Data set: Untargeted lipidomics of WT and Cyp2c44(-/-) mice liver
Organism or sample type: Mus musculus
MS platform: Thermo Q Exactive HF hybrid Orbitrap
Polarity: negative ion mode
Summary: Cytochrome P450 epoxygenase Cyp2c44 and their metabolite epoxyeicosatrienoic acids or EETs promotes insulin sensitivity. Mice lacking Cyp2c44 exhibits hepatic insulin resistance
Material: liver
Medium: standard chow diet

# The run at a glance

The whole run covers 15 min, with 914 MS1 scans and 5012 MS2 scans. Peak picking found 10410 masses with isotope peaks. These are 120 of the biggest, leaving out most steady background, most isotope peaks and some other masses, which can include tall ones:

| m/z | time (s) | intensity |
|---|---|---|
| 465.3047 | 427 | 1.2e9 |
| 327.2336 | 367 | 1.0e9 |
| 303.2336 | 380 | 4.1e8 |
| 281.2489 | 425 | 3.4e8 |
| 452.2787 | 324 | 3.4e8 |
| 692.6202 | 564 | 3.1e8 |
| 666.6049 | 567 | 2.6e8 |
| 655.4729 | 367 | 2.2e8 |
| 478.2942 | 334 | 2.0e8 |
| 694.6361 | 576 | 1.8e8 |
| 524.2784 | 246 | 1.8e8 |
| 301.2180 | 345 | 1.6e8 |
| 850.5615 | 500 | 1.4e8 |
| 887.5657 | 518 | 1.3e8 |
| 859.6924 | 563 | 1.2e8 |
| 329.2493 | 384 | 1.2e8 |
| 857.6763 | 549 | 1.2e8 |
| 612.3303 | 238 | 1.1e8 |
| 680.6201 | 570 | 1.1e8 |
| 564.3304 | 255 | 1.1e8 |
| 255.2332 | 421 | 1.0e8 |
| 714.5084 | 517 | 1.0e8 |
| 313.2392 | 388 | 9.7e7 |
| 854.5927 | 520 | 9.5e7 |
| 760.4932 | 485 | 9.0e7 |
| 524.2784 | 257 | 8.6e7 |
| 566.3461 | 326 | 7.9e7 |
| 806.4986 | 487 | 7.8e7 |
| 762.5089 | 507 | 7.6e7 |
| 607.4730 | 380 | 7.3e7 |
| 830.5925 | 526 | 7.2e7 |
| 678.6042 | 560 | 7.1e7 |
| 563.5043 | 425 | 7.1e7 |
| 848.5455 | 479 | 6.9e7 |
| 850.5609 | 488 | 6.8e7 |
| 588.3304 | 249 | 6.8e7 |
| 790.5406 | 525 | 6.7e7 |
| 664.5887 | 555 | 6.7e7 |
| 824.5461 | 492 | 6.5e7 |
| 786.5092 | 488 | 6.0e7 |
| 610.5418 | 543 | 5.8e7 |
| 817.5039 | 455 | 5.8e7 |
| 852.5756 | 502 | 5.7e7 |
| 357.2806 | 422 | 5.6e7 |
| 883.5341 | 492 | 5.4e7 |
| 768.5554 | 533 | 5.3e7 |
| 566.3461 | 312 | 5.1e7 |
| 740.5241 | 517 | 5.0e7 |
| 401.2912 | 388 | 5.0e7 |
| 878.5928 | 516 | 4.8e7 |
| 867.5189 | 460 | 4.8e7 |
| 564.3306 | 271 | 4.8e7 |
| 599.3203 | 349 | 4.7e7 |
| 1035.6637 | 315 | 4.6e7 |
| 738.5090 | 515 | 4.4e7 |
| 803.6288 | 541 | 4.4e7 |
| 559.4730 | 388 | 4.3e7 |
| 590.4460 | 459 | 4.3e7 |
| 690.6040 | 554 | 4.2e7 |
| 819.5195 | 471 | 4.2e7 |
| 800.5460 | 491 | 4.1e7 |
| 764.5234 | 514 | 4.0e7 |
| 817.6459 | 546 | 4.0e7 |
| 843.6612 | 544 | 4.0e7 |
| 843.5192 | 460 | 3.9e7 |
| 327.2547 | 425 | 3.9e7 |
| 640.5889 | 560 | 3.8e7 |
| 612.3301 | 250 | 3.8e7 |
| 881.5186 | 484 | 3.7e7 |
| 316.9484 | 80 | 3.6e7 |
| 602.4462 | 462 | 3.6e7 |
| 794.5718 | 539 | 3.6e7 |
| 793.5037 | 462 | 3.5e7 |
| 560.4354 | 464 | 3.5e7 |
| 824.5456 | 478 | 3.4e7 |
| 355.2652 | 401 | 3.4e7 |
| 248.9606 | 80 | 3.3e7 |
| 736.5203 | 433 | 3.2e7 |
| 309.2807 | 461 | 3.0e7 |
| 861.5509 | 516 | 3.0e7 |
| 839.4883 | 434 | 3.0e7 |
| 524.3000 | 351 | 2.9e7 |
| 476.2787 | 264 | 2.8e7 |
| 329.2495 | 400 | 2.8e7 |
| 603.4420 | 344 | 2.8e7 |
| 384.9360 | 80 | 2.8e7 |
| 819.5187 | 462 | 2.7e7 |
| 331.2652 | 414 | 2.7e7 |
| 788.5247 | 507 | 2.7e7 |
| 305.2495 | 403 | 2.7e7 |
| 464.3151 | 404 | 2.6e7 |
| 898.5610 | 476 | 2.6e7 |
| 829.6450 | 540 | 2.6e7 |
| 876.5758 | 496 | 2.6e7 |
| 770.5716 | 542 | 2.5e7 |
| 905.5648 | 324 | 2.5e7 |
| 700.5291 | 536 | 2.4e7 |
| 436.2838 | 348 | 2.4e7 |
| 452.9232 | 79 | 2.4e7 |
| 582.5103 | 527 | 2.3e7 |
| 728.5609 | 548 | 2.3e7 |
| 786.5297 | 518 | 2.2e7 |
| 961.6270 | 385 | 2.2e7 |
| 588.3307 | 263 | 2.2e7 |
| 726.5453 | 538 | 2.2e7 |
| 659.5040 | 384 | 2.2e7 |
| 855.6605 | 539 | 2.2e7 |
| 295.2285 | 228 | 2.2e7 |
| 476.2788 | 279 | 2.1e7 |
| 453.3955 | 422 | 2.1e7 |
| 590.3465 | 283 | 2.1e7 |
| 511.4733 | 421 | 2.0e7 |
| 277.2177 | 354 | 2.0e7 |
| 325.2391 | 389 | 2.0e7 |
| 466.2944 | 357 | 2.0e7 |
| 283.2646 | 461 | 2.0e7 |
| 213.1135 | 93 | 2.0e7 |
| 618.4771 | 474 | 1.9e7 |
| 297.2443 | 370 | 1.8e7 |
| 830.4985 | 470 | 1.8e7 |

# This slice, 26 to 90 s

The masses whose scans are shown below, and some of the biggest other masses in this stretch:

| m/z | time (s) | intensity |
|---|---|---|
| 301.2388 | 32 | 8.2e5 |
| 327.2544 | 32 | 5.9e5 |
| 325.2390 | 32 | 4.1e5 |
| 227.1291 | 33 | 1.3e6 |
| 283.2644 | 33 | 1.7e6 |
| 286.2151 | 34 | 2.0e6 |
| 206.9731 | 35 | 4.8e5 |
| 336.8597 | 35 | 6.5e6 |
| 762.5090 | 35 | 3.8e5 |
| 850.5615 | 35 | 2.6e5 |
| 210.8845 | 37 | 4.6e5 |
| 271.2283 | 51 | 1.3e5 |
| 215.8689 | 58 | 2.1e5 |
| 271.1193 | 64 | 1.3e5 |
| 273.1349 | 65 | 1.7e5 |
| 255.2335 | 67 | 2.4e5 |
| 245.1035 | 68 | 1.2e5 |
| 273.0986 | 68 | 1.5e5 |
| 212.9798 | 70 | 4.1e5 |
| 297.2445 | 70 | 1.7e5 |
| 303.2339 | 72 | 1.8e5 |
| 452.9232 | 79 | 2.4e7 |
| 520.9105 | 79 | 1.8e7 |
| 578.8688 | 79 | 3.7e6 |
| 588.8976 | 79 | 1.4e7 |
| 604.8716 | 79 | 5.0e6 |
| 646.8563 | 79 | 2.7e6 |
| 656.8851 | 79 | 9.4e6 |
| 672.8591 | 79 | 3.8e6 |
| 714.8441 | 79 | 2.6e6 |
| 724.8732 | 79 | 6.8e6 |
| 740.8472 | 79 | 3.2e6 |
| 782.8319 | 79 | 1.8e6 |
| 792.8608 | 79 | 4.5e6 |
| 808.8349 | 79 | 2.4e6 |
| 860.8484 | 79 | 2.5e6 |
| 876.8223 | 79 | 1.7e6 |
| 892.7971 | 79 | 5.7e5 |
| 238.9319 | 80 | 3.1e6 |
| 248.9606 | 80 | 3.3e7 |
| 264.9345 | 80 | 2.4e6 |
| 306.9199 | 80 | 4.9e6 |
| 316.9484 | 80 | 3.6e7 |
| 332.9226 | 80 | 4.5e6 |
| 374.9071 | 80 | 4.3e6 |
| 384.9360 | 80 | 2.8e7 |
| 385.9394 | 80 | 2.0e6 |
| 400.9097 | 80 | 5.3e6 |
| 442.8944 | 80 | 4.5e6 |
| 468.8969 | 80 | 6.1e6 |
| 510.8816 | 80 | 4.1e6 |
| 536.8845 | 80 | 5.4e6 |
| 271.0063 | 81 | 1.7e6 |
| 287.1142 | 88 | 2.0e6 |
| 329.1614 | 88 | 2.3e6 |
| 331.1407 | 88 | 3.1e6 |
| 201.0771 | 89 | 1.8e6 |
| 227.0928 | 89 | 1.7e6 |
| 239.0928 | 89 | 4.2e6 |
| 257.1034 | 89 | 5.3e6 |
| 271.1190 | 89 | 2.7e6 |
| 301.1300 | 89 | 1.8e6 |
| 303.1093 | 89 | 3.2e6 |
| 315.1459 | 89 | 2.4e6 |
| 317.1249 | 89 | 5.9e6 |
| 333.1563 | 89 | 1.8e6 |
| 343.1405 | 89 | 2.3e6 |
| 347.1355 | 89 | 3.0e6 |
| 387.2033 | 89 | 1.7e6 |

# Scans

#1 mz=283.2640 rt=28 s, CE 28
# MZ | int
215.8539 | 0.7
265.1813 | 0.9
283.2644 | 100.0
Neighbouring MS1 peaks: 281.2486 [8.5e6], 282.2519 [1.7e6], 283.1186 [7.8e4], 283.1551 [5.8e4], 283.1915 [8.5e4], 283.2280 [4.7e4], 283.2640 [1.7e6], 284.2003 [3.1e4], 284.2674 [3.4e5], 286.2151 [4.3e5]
Composition C18H35O2-; not identified further. A better scan would help confirm this.

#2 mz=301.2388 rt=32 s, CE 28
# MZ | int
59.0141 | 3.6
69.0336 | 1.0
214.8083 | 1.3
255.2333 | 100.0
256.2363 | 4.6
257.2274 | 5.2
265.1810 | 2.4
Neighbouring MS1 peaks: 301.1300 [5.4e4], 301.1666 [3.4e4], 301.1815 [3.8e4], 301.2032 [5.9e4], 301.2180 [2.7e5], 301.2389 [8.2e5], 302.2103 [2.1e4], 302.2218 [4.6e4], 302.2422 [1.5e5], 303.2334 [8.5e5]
Composition C17H33O4-; not identified further.
Peak assignments:
255.2333 C16H31O2- (loss of CH2O2)

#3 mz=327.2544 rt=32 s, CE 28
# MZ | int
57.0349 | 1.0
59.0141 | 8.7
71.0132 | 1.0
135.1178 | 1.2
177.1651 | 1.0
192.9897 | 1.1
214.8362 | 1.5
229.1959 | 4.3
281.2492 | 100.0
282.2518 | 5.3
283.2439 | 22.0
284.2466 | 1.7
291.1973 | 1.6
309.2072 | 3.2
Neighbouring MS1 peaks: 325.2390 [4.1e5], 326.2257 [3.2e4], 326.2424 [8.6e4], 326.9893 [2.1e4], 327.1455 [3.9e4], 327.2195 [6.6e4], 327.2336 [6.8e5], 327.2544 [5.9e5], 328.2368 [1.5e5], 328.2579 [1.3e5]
Composition C19H35O4-; not identified further.
Peak assignments:
281.2492 C18H33O2- (loss of CH2O2)
229.1959 C17H25-
59.0141 C2H3O2-

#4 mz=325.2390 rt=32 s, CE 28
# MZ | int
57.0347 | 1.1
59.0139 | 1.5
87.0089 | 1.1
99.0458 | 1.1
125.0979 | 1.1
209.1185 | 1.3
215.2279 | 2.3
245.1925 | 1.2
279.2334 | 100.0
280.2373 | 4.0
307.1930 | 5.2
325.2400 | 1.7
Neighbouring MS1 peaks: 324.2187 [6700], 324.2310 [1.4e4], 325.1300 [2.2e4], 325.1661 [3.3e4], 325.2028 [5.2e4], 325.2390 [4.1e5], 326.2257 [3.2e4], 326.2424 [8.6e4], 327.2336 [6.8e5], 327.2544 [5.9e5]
Composition C19H33O4-; not identified further. Likely class: Fatty Acyls.
Peak assignments:
325.2400 C19H33O4- precursor
279.2334 C18H31O2- (loss of CH2O2)

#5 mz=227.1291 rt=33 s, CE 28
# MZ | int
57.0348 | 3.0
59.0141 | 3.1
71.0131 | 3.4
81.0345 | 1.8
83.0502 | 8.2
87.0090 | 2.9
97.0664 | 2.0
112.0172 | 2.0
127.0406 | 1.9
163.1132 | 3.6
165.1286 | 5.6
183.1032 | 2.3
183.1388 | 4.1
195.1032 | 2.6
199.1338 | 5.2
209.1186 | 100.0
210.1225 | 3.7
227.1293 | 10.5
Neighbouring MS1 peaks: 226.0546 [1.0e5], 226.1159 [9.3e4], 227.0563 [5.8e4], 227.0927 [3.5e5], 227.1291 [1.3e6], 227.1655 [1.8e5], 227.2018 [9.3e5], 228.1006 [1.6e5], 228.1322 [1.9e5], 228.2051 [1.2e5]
C12H19O4-; most likely C12H20O4 as [M-H]-. No structure assigned.
Peak assignments:
227.1293 C12H19O4- precursor
209.1186 C12H17O3- (loss of H2O)
199.1338 C11H19O3- (loss of CO)
183.1388 C11H19O2- (loss of CO2)
165.1286 C11H17O- (loss of CH2O3)
83.0502 C5H7O- (loss of C7H12O3)

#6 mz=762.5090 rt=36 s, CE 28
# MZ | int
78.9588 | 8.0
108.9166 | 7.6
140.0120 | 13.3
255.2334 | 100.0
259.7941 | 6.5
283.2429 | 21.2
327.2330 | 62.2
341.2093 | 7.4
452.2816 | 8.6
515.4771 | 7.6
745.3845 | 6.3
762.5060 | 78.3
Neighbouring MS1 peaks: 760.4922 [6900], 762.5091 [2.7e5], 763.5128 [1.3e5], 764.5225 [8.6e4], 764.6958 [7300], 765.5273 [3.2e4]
Level 3: PE 16:0_22:6 | C43H74NO8P | [M-H]-. Chain lengths come from the fragments; sn-positions and double-bond positions are open.
Peak assignments:
762.5060 C43H73NO8P- precursor
452.2816 C28H38NO4-
341.2093 C15H34O6P-
327.2330 C22H31O2-
283.2429 C21H31-
255.2334 C16H31O2-
140.0120 C2H7NO4P-
78.9588 O3P-

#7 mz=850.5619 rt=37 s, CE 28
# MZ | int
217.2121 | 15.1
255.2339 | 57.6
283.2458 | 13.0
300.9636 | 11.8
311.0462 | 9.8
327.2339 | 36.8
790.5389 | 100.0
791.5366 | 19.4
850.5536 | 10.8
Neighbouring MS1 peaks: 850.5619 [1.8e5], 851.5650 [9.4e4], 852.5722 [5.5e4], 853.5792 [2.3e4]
Level 3: PC 16:0_22:6 | C46H80NO8P | [M+HCOO]-. Double-bond positions are not determined.
Peak assignments:
850.5536 C47H81NO10P- precursor
790.5389 C45H77NO8P- (loss of C2H4O2)
327.2339 C22H31O2-
255.2339 C16H31O2-

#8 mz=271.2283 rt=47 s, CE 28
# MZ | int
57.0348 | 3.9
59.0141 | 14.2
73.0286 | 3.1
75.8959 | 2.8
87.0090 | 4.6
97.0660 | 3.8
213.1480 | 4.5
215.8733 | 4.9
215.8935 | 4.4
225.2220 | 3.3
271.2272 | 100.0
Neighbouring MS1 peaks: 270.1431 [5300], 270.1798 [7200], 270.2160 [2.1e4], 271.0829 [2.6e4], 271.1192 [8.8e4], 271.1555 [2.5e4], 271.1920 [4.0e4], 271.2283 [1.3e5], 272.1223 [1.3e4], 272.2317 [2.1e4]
Composition C16H31O3-; not identified further.
Peak assignments:
271.2272 C16H31O3- precursor
225.2220 C15H29O- (loss of CH2O2)
97.0660 C6H9O- (loss of C10H22O2)
87.0090 C3H3O3- (loss of C13H28)
59.0141 C2H3O2-
57.0348 C3H5O-

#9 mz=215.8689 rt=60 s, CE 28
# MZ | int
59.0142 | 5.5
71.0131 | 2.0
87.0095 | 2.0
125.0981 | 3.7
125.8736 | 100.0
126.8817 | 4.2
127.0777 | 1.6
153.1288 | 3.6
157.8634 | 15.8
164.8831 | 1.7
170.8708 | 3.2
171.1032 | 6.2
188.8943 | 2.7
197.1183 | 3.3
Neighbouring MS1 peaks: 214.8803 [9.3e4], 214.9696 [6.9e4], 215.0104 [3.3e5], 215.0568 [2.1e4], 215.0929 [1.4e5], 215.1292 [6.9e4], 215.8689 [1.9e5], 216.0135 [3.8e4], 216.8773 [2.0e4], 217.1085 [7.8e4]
No confident formula. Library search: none.

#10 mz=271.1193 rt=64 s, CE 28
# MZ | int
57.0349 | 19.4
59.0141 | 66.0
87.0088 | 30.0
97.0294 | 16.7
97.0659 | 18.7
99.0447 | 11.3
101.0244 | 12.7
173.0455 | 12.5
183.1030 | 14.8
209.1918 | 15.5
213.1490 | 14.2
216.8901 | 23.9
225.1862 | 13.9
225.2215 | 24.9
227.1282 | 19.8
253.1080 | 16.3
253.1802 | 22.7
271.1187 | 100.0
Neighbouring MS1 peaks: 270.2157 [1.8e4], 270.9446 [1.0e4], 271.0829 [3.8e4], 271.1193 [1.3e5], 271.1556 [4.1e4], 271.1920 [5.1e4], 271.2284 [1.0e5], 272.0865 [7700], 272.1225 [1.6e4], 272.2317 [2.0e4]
Composition C13H19O6-; not identified further.
Peak assignments:
271.1187 C13H19O6- precursor
253.1080 C13H17O5- (loss of H2O)
227.1282 C12H19O4- (loss of CO2)
183.1030 C10H15O3- (loss of C3H4O3)
173.0455 C7H9O5- (loss of C6H10O)
101.0244 C4H5O3- (loss of C9H14O3)
99.0447 C5H7O2- (loss of C8H12O4)
97.0659 C6H9O- (loss of C7H10O5)
97.0294 C5H5O2- (loss of C8H14O4)
87.0088 C3H3O3- (loss of C10H16O3)
59.0141 C2H3O2-
57.0349 C3H5O-

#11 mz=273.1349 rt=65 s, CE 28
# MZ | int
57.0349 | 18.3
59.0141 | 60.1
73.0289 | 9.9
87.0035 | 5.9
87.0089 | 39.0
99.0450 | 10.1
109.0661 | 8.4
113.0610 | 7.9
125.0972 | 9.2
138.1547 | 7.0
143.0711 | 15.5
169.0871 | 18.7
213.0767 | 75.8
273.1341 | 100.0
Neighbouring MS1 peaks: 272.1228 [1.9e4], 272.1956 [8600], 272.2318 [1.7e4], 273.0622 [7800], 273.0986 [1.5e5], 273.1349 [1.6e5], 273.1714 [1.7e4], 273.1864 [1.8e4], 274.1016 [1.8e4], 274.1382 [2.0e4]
Composition C13H21O6-; not identified further.
Peak assignments:
273.1341 C13H21O6- precursor
213.0767 C10H13O5- (loss of C3H8O)
169.0871 C9H13O3- (loss of C4H8O3)
143.0711 C7H11O3- (loss of C6H10O3)
125.0972 C8H13O- (loss of C5H8O5)
113.0610 C6H9O2- (loss of C7H12O4)
109.0661 C7H9O- (loss of C6H12O5)
99.0450 C5H7O2- (loss of C8H14O4)
87.0089 C3H3O3- (loss of C10H18O3)
73.0289 C3H5O2-
59.0141 C2H3O2-
57.0349 C3H5O-

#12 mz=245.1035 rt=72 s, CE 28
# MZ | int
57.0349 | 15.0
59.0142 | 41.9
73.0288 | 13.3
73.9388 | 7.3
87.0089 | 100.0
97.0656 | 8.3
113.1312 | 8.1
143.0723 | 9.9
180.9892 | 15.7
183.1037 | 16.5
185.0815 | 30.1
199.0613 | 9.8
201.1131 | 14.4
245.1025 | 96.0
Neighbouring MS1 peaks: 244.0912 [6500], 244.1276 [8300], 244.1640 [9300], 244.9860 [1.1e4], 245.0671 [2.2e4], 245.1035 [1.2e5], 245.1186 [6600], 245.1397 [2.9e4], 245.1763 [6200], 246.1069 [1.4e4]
Composition C11H17O6-; not identified further.
Peak assignments:
245.1025 C11H17O6- precursor
201.1131 C10H17O4- (loss of CO2)
199.0613 C9H11O5- (loss of C2H6O)
185.0815 C9H13O4- (loss of C2H4O2)
183.1037 C10H15O3- (loss of CH2O3)
143.0723 C7H11O3- (loss of C4H6O3)
97.0656 C6H9O- (loss of C5H8O5)
87.0089 C3H3O3- (loss of C8H14O3)
73.0288 C3H5O2- (loss of C8H12O4)
59.0142 C2H3O2- (loss of C9H14O4)
57.0349 C3H5O- (loss of C8H12O5)

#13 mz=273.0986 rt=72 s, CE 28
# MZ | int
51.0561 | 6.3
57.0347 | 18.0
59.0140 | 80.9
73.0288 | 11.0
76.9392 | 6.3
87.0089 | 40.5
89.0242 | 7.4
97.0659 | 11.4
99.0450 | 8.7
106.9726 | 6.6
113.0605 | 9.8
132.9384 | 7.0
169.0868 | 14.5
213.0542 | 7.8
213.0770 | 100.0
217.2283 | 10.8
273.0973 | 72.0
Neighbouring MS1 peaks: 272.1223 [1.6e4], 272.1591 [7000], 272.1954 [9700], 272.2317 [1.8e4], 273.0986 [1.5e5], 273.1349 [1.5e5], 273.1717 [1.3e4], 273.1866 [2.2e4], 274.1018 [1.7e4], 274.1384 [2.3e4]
Composition C12H17O7-; not identified further.
Peak assignments:
273.0973 C12H17O7- precursor
213.0770 C10H13O5- (loss of C2H4O2)
169.0868 C9H13O3- (loss of C3H4O4)
113.0605 C6H9O2- (loss of C6H8O5)
99.0450 C5H7O2- (loss of C7H10O5)
97.0659 C6H9O- (loss of C6H8O6)
89.0242 C3H5O3- (loss of C9H12O4)
87.0089 C3H3O3- (loss of C9H14O4)
73.0288 C3H5O2-
59.0140 C2H3O2-
57.0347 C3H5O-

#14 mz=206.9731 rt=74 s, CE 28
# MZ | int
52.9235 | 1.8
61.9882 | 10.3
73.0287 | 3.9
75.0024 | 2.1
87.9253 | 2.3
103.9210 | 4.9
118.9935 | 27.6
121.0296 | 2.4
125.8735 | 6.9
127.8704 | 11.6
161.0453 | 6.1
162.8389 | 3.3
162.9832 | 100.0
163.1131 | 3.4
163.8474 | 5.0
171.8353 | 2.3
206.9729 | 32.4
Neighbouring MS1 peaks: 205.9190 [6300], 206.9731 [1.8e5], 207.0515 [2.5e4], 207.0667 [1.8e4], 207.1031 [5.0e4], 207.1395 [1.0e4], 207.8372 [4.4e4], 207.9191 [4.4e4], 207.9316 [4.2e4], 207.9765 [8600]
Reads as inorganic or metal-containing ion.

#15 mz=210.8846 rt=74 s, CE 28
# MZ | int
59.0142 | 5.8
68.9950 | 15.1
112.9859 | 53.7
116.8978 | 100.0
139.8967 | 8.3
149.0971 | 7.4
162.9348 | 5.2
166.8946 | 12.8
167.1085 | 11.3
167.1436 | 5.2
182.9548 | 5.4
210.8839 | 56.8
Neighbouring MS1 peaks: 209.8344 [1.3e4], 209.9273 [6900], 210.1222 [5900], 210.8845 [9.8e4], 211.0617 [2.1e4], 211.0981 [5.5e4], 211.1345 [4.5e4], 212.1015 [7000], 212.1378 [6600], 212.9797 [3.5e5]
Reads as inorganic or metal-containing ion. The spectrum may be mixed.

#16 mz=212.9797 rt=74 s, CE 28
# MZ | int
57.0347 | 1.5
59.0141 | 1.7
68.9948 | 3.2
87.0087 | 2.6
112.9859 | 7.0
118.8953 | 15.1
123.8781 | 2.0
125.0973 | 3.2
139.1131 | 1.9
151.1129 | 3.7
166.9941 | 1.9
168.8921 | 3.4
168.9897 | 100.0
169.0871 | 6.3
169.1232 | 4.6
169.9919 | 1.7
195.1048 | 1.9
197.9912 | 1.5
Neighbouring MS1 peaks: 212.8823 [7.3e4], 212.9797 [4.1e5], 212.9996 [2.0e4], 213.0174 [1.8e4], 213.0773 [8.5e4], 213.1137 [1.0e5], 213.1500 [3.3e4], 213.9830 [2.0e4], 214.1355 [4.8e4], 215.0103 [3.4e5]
Likely PFBA, O=C(O)C(F)(F)C(F)(F)C(F)(F)F (C4HF7O2, [M-H]-).
Chance of each structure for C4HF7O2 [M-H]-:
PFBA, O=C(O)C(F)(F)C(F)(F)C(F)(F)F 81%
2,3,3,3-tetrafluoro-2-(trifluoromethyl)propanoic acid, O=C(O)C(F)(C(F)(F)F)C(F)(F)F 8%
other 11%
Peak assignments:
168.9897 C3F7- (loss of CO2)
112.9859 C2F3O2- (loss of C2F4)

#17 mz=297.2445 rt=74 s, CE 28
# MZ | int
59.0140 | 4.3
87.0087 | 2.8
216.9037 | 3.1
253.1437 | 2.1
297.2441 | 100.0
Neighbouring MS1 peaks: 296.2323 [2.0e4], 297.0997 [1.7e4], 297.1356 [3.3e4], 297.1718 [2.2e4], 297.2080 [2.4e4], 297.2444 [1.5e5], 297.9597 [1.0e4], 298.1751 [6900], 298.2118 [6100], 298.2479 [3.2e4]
Tentative composition C18H33O3-.
Peak assignments:
297.2441 C18H33O3- precursor
87.0087 C3H3O3-
59.0140 C2H3O2-

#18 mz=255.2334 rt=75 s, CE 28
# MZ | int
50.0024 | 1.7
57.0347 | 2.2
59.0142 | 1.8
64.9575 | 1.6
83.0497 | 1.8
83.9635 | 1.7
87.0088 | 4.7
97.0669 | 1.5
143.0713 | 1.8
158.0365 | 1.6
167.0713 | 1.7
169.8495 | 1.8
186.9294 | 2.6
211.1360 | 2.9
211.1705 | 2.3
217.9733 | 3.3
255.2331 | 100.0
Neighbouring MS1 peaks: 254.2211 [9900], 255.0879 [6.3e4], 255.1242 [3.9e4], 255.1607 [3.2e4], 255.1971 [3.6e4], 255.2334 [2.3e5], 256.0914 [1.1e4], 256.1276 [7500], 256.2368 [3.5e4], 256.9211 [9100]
Composition C16H31O2-; not identified further.

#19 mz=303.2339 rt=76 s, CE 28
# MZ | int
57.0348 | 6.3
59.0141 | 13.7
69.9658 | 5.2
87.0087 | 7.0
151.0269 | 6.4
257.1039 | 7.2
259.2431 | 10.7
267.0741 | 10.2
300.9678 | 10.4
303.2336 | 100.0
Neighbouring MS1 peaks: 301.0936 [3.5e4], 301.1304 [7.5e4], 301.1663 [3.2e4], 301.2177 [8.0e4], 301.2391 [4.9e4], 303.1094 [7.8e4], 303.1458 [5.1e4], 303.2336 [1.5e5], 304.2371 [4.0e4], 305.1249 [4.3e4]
Tentative composition C20H31O2-. A better scan would help confirm this.

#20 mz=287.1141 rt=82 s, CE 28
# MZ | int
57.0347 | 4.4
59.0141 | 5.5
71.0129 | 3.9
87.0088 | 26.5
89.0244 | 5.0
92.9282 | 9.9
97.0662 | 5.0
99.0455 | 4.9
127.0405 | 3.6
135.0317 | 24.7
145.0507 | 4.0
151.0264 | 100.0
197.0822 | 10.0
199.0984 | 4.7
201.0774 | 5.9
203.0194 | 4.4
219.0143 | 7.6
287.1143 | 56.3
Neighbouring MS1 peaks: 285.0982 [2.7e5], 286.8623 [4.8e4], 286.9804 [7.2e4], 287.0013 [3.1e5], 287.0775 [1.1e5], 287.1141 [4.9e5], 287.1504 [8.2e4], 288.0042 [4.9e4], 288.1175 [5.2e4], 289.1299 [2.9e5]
Tentative composition C13H19O7-. Some main peaks are unassigned, so the spectrum may be mixed. The spectrum may be mixed.

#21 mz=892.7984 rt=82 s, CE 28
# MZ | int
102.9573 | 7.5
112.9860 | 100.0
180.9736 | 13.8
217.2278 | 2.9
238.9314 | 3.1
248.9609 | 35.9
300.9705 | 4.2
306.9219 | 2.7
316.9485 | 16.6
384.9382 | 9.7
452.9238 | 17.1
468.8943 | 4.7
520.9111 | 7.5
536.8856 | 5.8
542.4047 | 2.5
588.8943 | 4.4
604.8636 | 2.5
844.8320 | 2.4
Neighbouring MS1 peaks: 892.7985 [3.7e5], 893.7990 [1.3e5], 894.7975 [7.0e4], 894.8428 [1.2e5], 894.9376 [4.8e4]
Probably not a sample metabolite as such: salt cluster ion, C13H9O22F6Na8K2-.

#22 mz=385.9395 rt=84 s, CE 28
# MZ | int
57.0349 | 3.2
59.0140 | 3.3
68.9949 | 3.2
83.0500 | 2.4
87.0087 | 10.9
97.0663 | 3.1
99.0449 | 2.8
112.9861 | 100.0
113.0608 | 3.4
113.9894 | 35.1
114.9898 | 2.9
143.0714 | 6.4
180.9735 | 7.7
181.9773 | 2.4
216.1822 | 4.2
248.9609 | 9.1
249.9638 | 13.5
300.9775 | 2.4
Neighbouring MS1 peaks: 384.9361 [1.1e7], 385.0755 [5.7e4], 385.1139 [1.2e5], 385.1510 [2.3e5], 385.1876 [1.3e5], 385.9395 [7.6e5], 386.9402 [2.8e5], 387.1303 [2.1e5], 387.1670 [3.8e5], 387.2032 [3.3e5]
Reads as inorganic or metal-containing ion.

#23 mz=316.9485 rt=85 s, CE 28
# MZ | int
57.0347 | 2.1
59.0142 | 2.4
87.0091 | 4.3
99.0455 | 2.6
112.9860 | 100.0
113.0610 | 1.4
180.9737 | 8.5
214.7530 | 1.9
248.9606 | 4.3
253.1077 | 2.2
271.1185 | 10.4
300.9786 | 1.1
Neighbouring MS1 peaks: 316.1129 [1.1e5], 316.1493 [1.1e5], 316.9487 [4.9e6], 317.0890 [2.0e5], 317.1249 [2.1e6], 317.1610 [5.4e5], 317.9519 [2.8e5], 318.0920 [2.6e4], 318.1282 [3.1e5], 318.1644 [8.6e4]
Probably not a sample metabolite as such: salt cluster ion, C5HO6F6Na2-.

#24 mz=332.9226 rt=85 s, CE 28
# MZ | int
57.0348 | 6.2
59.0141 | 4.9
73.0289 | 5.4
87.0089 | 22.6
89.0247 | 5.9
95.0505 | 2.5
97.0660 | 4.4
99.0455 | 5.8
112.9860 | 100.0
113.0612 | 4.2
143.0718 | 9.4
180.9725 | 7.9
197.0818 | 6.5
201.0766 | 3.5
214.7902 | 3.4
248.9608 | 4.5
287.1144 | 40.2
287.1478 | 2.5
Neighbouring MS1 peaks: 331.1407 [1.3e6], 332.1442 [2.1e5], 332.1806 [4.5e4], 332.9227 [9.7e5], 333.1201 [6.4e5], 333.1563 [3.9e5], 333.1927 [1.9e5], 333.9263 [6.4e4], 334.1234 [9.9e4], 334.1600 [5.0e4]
Probably not a sample metabolite as such: salt cluster ion, C5HO6F6NaK-. The spectrum may be mixed.

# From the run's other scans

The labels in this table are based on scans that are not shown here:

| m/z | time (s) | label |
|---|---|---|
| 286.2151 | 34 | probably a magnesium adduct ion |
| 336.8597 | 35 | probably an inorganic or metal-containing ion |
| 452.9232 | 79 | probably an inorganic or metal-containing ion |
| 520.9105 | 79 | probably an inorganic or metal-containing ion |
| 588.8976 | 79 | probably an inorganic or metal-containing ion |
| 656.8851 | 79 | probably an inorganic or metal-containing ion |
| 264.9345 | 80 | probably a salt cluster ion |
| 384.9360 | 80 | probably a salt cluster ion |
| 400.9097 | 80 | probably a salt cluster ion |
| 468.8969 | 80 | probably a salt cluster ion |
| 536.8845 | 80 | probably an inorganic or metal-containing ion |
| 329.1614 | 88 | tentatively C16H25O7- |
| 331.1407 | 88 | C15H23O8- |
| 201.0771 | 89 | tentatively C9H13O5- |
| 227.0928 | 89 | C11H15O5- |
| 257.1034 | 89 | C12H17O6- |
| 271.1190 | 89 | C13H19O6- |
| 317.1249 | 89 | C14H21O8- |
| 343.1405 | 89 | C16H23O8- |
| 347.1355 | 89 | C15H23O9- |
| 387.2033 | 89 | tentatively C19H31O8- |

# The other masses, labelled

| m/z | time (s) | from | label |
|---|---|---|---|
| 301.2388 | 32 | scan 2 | C17H33O4- |
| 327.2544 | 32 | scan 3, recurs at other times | C19H35O4- (perhaps background, or a peak's tail) |
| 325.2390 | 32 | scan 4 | C19H33O4- |
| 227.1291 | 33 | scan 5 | probably C12H20O4 [M-H]- |
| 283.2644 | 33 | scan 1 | probably C18H35O2- |
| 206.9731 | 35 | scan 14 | probably an inorganic or metal-containing ion |
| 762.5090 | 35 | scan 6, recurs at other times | PE 16:0_22:6, C43H74NO8P [M-H]- (perhaps background, or a peak's tail) |
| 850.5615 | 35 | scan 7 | PC 16:0_22:6, C46H80NO8P [M+HCOO]- |
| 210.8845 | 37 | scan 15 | probably an inorganic or metal-containing ion |
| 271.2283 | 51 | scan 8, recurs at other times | C16H31O3- (perhaps background, or a peak's tail) |
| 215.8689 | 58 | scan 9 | no label |
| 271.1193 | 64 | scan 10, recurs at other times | C13H19O6- (perhaps background, or a peak's tail) |
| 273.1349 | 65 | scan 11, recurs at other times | C13H21O6- (perhaps background, or a peak's tail) |
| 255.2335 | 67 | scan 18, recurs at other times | probably C16H31O2- (perhaps background, or a peak's tail) |
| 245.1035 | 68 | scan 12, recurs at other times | C11H17O6- (perhaps background, or a peak's tail) |
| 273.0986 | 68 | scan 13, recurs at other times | C12H17O7- (perhaps background, or a peak's tail) |
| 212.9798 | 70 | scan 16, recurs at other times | likely PFBA, C4HF7O2 [M-H]-, usually a lab contaminant (perhaps background, or a peak's tail) |
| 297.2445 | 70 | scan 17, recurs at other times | tentatively C18H33O3- (perhaps background, or a peak's tail) |
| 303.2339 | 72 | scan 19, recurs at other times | tentatively C20H31O2- (perhaps background, or a peak's tail) |
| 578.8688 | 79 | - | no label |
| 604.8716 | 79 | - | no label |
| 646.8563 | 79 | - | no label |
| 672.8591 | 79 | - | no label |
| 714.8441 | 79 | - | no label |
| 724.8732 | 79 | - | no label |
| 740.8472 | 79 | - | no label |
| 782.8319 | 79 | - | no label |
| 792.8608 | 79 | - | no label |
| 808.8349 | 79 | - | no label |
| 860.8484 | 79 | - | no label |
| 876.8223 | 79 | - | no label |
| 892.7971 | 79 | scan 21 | probably a salt cluster ion |
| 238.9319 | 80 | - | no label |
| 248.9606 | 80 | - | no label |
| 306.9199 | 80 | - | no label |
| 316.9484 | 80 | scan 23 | probably a salt cluster ion |
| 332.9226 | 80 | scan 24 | probably a salt cluster ion |
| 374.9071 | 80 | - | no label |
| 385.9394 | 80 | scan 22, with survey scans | probably an isotope peak of 384.9360 |
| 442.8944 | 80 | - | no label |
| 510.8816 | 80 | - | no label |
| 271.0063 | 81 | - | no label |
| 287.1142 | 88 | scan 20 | tentatively C13H19O7- (the spectrum may be mixed) |
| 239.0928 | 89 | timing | probably [M-H-H2O]- of the molecule that gives 257.1034 (C12H18O6) |
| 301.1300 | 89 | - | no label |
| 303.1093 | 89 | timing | probably [M+HCOO]- of the molecule that gives 257.1034 (C12H18O6) |
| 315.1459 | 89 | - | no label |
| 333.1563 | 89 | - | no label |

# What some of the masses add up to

- At 89 s, 3 masses probably come from one molecule, C12H18O6: 257.1034 [M-H]-, 303.1093 [M+HCOO]- and 239.0928 [M-H-H2O]-.